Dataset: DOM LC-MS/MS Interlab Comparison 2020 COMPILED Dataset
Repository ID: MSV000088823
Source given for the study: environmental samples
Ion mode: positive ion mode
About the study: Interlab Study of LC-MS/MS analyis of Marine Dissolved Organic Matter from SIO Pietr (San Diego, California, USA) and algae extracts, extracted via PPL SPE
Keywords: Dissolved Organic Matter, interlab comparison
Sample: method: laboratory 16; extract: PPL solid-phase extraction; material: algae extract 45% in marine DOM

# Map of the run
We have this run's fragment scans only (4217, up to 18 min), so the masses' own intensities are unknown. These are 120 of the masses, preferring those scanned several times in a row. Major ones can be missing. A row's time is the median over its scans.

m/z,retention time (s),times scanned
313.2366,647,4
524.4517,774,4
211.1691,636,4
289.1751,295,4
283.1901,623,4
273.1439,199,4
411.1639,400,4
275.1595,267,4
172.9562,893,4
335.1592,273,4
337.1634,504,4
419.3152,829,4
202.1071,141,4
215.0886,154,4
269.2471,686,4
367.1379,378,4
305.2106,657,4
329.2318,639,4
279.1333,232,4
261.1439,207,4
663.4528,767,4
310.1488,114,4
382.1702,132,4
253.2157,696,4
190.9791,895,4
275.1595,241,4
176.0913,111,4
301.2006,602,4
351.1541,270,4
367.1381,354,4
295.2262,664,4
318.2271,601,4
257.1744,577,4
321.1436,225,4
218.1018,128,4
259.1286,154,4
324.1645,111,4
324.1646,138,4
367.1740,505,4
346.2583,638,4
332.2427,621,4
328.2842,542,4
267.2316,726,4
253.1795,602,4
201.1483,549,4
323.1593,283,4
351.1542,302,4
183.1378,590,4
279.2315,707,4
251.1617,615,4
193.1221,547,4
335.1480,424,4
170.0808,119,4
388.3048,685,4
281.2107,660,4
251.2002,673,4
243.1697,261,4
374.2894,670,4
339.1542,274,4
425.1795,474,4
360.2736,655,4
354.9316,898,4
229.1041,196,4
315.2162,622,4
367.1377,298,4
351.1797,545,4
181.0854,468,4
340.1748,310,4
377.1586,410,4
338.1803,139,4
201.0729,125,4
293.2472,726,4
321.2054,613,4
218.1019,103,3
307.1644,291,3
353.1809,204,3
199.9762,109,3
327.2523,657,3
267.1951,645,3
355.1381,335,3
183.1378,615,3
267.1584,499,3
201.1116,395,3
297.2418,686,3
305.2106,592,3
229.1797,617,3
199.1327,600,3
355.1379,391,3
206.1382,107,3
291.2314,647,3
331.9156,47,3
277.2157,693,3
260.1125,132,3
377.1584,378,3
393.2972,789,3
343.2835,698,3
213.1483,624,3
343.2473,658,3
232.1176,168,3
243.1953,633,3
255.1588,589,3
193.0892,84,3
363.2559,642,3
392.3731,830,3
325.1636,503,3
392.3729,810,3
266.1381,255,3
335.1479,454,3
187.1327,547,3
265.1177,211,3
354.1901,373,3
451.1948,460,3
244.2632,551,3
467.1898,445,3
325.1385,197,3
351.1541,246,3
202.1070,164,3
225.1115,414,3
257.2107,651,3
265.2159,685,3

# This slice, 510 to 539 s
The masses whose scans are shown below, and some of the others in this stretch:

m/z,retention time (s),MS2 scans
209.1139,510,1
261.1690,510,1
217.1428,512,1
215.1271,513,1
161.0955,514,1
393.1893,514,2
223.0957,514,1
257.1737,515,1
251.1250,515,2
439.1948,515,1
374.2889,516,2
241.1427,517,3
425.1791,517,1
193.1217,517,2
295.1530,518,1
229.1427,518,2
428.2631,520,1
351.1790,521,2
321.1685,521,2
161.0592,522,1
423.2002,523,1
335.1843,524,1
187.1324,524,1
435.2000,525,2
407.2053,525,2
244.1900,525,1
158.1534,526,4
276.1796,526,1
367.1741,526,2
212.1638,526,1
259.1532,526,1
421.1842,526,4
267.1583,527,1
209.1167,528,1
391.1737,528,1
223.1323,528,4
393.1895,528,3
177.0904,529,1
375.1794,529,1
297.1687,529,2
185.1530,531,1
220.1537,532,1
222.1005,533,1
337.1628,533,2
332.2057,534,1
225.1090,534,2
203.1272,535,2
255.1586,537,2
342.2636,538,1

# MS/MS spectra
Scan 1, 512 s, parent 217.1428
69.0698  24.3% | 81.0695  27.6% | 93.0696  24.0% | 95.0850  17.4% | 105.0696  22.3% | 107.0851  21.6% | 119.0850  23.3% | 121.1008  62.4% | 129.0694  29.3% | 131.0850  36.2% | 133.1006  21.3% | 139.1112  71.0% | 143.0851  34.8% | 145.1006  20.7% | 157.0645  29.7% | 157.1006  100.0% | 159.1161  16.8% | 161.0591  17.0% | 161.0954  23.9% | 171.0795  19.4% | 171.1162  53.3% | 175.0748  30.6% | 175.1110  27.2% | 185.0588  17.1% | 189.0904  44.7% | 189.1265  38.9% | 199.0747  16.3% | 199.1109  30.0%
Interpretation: C11H21O4+; most likely C11H20O4 as [M+H]+. No structure assigned.

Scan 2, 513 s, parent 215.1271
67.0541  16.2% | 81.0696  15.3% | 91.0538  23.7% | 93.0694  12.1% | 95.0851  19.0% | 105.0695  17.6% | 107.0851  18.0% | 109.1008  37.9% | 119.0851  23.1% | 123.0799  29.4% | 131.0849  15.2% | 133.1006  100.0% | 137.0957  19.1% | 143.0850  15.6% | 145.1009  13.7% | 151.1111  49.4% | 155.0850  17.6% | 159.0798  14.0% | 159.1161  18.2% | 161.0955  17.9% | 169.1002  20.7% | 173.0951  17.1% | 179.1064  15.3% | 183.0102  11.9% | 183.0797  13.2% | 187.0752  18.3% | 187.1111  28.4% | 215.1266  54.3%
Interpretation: Precursor loses 2 H2O to 179.1064, 3 H2O to 161.0955, CH2O2 + H2O to 151.1111. Tentatively the lipid FA 11:2;O2 (C11H18O4, [M+H]+). (p = 0.55)

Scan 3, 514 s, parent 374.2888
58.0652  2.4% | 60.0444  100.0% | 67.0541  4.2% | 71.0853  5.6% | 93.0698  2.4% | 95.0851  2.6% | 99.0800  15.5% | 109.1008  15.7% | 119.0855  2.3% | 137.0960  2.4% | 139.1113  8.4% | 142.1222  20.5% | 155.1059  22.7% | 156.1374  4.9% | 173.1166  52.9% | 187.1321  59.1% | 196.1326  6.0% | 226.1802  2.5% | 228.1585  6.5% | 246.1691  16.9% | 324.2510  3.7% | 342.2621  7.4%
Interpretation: C20H40NO5+; most likely C20H39NO5 as [M+H]+. No structure assigned. (p = 0.82)

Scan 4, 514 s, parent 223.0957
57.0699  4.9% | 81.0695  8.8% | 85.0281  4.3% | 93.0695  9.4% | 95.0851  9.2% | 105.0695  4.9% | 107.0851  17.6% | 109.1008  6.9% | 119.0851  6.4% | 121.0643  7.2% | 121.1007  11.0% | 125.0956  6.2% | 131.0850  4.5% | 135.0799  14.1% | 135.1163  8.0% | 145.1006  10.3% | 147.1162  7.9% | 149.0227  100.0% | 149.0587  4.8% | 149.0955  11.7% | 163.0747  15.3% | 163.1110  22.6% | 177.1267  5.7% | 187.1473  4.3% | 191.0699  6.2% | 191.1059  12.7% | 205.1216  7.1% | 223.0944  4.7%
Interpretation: Precursor loses C2H4O2 to 163.0747, C2H2O3 to 149.0955. Tentatively Diethyl phthalate, CCOC(=O)c1ccccc1C(=O)OCC or a related isomer (C12H14O4, [M+H]+). (p = 0.58).
Structure candidates for C12H14O4 [M+H]+, most likely first:
- Diethyl phthalate, CCOC(=O)c1ccccc1C(=O)OCC (0.23)
- other (0.77)

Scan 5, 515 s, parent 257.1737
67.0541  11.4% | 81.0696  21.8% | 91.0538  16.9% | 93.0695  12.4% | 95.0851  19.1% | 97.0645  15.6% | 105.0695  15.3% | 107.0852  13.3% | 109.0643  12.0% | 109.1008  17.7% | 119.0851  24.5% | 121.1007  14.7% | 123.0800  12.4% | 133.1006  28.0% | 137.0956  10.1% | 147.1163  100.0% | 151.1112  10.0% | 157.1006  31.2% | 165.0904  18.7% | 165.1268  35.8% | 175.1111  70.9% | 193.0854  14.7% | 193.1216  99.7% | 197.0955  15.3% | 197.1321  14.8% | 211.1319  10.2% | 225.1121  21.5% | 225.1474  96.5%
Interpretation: Precursor loses CH4O to 225.1474, C2H6O to 211.1319. C14H25O4+; most likely C14H24O4 as [M+H]+. No structure assigned. (p = 0.81)

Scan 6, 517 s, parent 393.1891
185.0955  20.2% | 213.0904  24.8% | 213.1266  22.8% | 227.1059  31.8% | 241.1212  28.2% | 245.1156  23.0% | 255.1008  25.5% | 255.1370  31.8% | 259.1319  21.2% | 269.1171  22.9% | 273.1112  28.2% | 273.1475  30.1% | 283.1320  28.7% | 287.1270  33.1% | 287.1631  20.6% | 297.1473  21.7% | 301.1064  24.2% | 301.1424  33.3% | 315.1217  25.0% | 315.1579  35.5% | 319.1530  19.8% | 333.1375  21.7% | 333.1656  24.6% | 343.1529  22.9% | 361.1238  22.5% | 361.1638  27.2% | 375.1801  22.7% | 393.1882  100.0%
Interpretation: Precursor loses C6H12O6 to 213.1266. C21H29O7+; most likely C21H28O7 as [M+H]+. No structure assigned. (p = 0.88)

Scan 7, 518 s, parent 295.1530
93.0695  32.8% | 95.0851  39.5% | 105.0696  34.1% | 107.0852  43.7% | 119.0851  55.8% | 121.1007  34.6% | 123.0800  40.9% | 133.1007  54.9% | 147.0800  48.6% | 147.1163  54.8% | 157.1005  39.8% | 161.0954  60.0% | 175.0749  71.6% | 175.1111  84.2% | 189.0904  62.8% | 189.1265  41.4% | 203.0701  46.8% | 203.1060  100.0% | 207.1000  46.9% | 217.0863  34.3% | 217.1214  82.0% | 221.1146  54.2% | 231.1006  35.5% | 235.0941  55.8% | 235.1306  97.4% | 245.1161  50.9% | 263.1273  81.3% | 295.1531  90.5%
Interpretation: Precursor loses CH4O to 263.1273, C2H4O2 to 235.1306, C6H10O5 to 133.1007. C16H23O5+; most likely C16H22O5 as [M+H]+. No structure assigned. (p = 0.86)

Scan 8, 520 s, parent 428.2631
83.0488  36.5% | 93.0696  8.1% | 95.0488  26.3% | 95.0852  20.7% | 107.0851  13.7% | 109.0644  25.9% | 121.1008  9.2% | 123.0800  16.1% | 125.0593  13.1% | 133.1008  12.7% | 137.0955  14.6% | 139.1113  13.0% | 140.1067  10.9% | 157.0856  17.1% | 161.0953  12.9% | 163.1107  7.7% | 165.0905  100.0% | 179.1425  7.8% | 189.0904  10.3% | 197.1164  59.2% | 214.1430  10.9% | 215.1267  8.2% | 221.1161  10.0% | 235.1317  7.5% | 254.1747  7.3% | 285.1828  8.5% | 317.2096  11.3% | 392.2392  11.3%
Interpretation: C22H38NO7+; most likely C22H37NO7 as [M+H]+. No structure assigned. (p = 0.89)

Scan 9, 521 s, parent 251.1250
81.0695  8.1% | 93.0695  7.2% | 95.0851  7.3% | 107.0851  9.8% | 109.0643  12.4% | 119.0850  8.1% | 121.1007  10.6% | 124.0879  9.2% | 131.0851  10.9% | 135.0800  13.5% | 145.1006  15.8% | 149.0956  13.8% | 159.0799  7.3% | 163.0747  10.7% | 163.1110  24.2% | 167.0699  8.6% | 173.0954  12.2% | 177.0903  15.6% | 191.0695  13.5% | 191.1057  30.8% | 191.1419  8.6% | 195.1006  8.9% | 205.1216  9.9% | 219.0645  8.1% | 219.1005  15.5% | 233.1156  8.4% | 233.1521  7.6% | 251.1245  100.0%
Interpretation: C12H20NaO4+; most likely C12H20O4 as [M+Na]+. No structure assigned. This scan alone may not settle the call. (p = 0.84)

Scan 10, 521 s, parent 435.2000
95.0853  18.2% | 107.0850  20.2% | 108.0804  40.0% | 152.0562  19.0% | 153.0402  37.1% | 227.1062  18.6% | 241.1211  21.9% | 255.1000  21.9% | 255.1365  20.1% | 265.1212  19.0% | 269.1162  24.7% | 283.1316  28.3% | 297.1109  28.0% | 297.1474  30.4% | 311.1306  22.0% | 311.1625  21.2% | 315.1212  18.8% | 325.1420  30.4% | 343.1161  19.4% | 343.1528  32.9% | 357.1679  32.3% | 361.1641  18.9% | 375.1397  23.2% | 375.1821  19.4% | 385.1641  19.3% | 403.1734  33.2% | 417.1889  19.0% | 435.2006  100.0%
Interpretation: Precursor loses H2O to 417.1889, CH4O to 403.1734, C6H12O6 to 255.1365. C23H31O8+; most likely C23H30O8 as [M+H]+. No structure assigned. This scan alone may not settle the call. (p = 0.78)

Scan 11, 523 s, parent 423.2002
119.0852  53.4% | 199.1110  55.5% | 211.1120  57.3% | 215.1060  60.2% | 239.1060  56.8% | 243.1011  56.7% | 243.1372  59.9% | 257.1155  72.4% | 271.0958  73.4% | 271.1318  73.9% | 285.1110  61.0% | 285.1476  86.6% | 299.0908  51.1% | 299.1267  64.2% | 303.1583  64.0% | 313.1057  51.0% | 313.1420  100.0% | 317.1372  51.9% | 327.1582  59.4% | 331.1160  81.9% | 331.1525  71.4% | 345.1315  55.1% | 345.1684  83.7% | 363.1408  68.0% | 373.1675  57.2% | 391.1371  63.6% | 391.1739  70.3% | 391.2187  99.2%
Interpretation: Precursor loses CH4O to 391.1739, C6H12O6 to 243.1372. C22H31O8+; most likely C22H30O8 as [M+H]+. No structure assigned. (p = 0.88)

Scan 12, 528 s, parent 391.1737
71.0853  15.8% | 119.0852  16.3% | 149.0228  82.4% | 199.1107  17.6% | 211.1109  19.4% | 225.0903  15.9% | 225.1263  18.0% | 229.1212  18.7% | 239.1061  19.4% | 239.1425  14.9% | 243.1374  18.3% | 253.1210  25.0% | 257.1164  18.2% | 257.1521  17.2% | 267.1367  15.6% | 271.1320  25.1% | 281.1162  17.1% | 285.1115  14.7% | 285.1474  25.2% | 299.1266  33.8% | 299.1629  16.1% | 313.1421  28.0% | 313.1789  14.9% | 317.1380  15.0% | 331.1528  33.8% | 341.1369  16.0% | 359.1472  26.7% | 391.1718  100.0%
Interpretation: Precursor loses CH4O to 359.1472, C2H4O2 to 331.1528, C6H10O5 to 229.1212, C6H12O6 to 211.1109. C21H27O7+; most likely C21H26O7 as [M+H]+. No structure assigned. (p = 0.88)

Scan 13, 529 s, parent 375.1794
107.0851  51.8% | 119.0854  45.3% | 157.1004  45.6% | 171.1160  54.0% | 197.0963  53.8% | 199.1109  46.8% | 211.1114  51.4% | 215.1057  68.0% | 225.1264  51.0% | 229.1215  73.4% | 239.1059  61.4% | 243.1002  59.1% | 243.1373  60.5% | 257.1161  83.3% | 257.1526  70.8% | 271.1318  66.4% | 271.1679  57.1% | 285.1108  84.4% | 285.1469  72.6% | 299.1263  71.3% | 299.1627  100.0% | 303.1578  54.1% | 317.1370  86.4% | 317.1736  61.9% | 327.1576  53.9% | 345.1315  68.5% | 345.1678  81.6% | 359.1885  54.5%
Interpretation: Precursor loses CH2O to 345.1678, C5H8O4 to 243.1373, C6H10O4 to 229.1215. C21H27O6+; most likely C21H26O6 as [M+H]+. No structure assigned. (p = 0.84).
Structure candidates for C21H26O6 [M+H]+, most likely first:
- Sonchifolin, C=C1C(=O)OC2C=C(C)CCC=C(C(=O)OC)CC(OC(=O)C(C)=CC)C12 (0.10)
- Phantomolin, C=C(C)C(=O)OC1CC(C)=CC2(OCC)C=C(C)C(O2)C2OC(=O)C(=C)C12 (0.10)
- C=C1C(=O)OC2C=C(C)CCC=C(CC(=O)O)CC(OC(=O)C(C)=CC)C12 (0.05)
- other (0.75)

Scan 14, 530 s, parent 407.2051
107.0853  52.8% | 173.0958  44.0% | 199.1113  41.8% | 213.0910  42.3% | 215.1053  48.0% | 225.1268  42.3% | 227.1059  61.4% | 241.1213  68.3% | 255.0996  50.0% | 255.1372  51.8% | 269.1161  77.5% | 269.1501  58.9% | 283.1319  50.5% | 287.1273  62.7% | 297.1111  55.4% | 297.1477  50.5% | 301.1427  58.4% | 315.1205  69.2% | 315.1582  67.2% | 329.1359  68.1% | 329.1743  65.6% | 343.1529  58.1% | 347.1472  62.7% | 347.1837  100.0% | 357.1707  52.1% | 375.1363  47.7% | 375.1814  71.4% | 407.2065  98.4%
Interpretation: Probably not a sample metabolite as such: calcium adduct ion, CaC17H34N3O4Na+. (p = 0.57)

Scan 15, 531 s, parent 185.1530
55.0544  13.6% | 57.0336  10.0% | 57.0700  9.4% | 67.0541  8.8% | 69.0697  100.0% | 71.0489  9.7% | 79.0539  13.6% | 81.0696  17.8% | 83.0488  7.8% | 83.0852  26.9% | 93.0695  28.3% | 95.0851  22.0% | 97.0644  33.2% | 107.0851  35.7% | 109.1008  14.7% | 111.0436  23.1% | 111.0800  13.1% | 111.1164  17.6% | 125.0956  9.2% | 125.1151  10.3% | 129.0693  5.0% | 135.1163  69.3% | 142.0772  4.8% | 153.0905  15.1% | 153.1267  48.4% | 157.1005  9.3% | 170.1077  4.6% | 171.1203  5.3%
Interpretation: Precursor loses CH4O to 153.1267. C11H21O2+; most likely C11H20O2 as [M+H]+. No structure assigned. (p = 0.88)

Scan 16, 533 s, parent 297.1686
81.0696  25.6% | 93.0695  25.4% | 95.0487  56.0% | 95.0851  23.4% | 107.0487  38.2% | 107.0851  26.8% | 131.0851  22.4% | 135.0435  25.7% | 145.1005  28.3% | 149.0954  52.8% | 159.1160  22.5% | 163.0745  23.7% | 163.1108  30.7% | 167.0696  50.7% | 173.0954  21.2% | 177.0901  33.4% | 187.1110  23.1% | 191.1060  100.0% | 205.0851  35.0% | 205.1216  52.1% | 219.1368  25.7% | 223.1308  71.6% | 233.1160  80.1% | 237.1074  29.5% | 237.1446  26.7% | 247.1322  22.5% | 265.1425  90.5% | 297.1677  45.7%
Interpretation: Precursor loses CH4O to 265.1425. C16H25O5+; most likely C16H24O5 as [M+H]+. No structure assigned. (p = 0.89)

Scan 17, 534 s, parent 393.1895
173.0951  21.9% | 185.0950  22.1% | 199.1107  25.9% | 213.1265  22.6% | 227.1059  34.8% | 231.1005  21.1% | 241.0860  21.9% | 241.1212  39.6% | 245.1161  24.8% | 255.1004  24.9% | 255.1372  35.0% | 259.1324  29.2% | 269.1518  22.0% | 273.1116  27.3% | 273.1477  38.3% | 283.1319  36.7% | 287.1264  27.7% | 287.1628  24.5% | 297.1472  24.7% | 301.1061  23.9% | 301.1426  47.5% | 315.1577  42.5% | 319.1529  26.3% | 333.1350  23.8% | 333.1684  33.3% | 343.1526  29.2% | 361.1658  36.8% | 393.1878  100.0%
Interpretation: C21H29O7+; most likely C21H28O7 as [M+H]+. No structure assigned. (p = 0.87)

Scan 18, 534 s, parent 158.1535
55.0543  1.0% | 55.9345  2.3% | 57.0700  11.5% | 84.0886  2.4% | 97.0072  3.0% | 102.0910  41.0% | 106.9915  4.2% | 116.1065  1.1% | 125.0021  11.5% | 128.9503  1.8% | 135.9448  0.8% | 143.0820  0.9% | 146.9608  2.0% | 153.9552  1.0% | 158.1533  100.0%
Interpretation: Ion formula C9H20NO+; adduct and structure open. (p = 1.00)

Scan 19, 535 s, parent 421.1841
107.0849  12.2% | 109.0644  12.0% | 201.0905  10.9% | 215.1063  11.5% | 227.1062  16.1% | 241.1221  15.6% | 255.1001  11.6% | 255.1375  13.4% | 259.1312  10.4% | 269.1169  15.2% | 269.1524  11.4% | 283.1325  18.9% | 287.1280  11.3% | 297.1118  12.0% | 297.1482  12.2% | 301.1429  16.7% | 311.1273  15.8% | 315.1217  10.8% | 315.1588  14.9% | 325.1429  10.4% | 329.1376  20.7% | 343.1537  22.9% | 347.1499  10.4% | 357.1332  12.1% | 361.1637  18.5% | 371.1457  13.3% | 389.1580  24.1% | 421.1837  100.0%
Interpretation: Precursor loses CH4O to 389.1580, C2H4O2 to 361.1637, C6H10O5 to 259.1312. C22H29O8+; most likely C22H28O8 as [M+H]+. No structure assigned. (p = 0.84)

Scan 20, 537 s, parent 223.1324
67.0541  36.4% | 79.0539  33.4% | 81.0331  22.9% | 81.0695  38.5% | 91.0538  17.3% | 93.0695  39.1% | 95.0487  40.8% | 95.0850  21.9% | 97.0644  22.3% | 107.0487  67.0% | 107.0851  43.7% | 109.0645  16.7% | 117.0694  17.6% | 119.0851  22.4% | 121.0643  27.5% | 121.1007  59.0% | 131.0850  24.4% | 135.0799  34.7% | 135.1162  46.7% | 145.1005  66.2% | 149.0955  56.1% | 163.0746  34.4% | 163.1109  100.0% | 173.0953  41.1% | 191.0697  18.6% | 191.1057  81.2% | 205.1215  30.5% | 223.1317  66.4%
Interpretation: Level 3: related to the [M+H]+ ion of Methyl jasmonate, CCC=CCC1C(=O)CCC1CC(=O)OC, with -H2 (-2.0157 Da). That gives C13H18O3 ([M+H]+). The link is tentative.

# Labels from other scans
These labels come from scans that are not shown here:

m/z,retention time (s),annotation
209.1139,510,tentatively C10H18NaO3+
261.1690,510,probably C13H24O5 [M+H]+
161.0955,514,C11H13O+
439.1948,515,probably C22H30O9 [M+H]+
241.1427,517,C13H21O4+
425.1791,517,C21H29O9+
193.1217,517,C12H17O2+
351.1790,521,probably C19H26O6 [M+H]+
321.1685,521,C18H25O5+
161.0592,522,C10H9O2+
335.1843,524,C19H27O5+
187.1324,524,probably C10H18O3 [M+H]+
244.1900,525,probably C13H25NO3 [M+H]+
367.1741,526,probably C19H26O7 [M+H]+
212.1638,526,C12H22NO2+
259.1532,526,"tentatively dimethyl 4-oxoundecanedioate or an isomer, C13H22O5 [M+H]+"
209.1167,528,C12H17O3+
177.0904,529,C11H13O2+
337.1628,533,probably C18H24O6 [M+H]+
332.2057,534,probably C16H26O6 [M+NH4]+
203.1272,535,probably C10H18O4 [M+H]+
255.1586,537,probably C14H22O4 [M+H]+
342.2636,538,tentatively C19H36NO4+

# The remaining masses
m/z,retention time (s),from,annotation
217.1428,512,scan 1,probably C11H20O4 [M+H]+
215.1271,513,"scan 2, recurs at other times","tentatively FA 11:2;O2, C11H18O4 [M+H]+ (perhaps background, or a peak's tail)"
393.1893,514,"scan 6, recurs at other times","probably C21H28O7 [M+H]+ (perhaps background, or a peak's tail)"
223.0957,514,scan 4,"tentatively Diethyl phthalate or an isomer, C12H14O4 [M+H]+, usually a lab contaminant"
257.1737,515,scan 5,probably C14H24O4 [M+H]+
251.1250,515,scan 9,probably C12H20O4 [M+Na]+
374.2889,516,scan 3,probably C20H39NO5 [M+H]+
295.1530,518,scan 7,probably C16H22O5 [M+H]+
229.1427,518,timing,probably [M+H]+ of the molecule that gives 251.1250 (C12H20O4)
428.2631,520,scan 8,probably C22H37NO7 [M+H]+
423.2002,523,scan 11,probably C22H30O8 [M+H]+
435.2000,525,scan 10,probably C23H30O8 [M+H]+
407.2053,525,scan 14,probably a calcium adduct ion
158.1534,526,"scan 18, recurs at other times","C9H20NO+ (perhaps background, or a peak's tail)"
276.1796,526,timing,probably [M+NH4]+ of the molecule that gives 259.1532 (tentatively dimethyl 4-oxoundecanedioate or an isomer)
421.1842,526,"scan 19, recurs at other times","probably C22H28O8 [M+H]+ (perhaps background, or a peak's tail)"
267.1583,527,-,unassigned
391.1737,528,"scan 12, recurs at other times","probably C21H26O7 [M+H]+ (perhaps background, or a peak's tail)"
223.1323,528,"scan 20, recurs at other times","probably C13H18O3 [M+H]+ (perhaps background, or a peak's tail)"
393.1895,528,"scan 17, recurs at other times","probably C21H28O7 [M+H]+ (perhaps background, or a peak's tail)"
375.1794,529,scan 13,probably C21H26O6 [M+H]+
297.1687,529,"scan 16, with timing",probably [M+H-H2O]+ of the molecule that gives 332.2057 (C16H26O6)
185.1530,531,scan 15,probably C11H20O2 [M+H]+
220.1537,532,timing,probably [M+NH4]+ of the molecule that gives 203.1272 (C10H18O4)
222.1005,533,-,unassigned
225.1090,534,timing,probably [M+Na]+ of the molecule that gives 203.1272 (C10H18O4)

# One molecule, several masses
- At 515 s, 2 masses probably come from one molecule, C12H20O4: 251.1250 [M+Na]+ and 229.1427 [M+H]+.
- At 526 s, 2 masses probably come from one molecule, tentatively dimethyl 4-oxoundecanedioate or an isomer (C13H22O5): 259.1532 [M+H]+ and 276.1796 [M+NH4]+.
- At 534 s, 2 masses probably come from one molecule, C16H26O6: 332.2057 [M+NH4]+ and 297.1687 [M+H-H2O]+.
- At 535 s, 3 masses probably come from one molecule, C10H18O4: 203.1272 [M+H]+, 225.1090 [M+Na]+ and 220.1537 [M+NH4]+.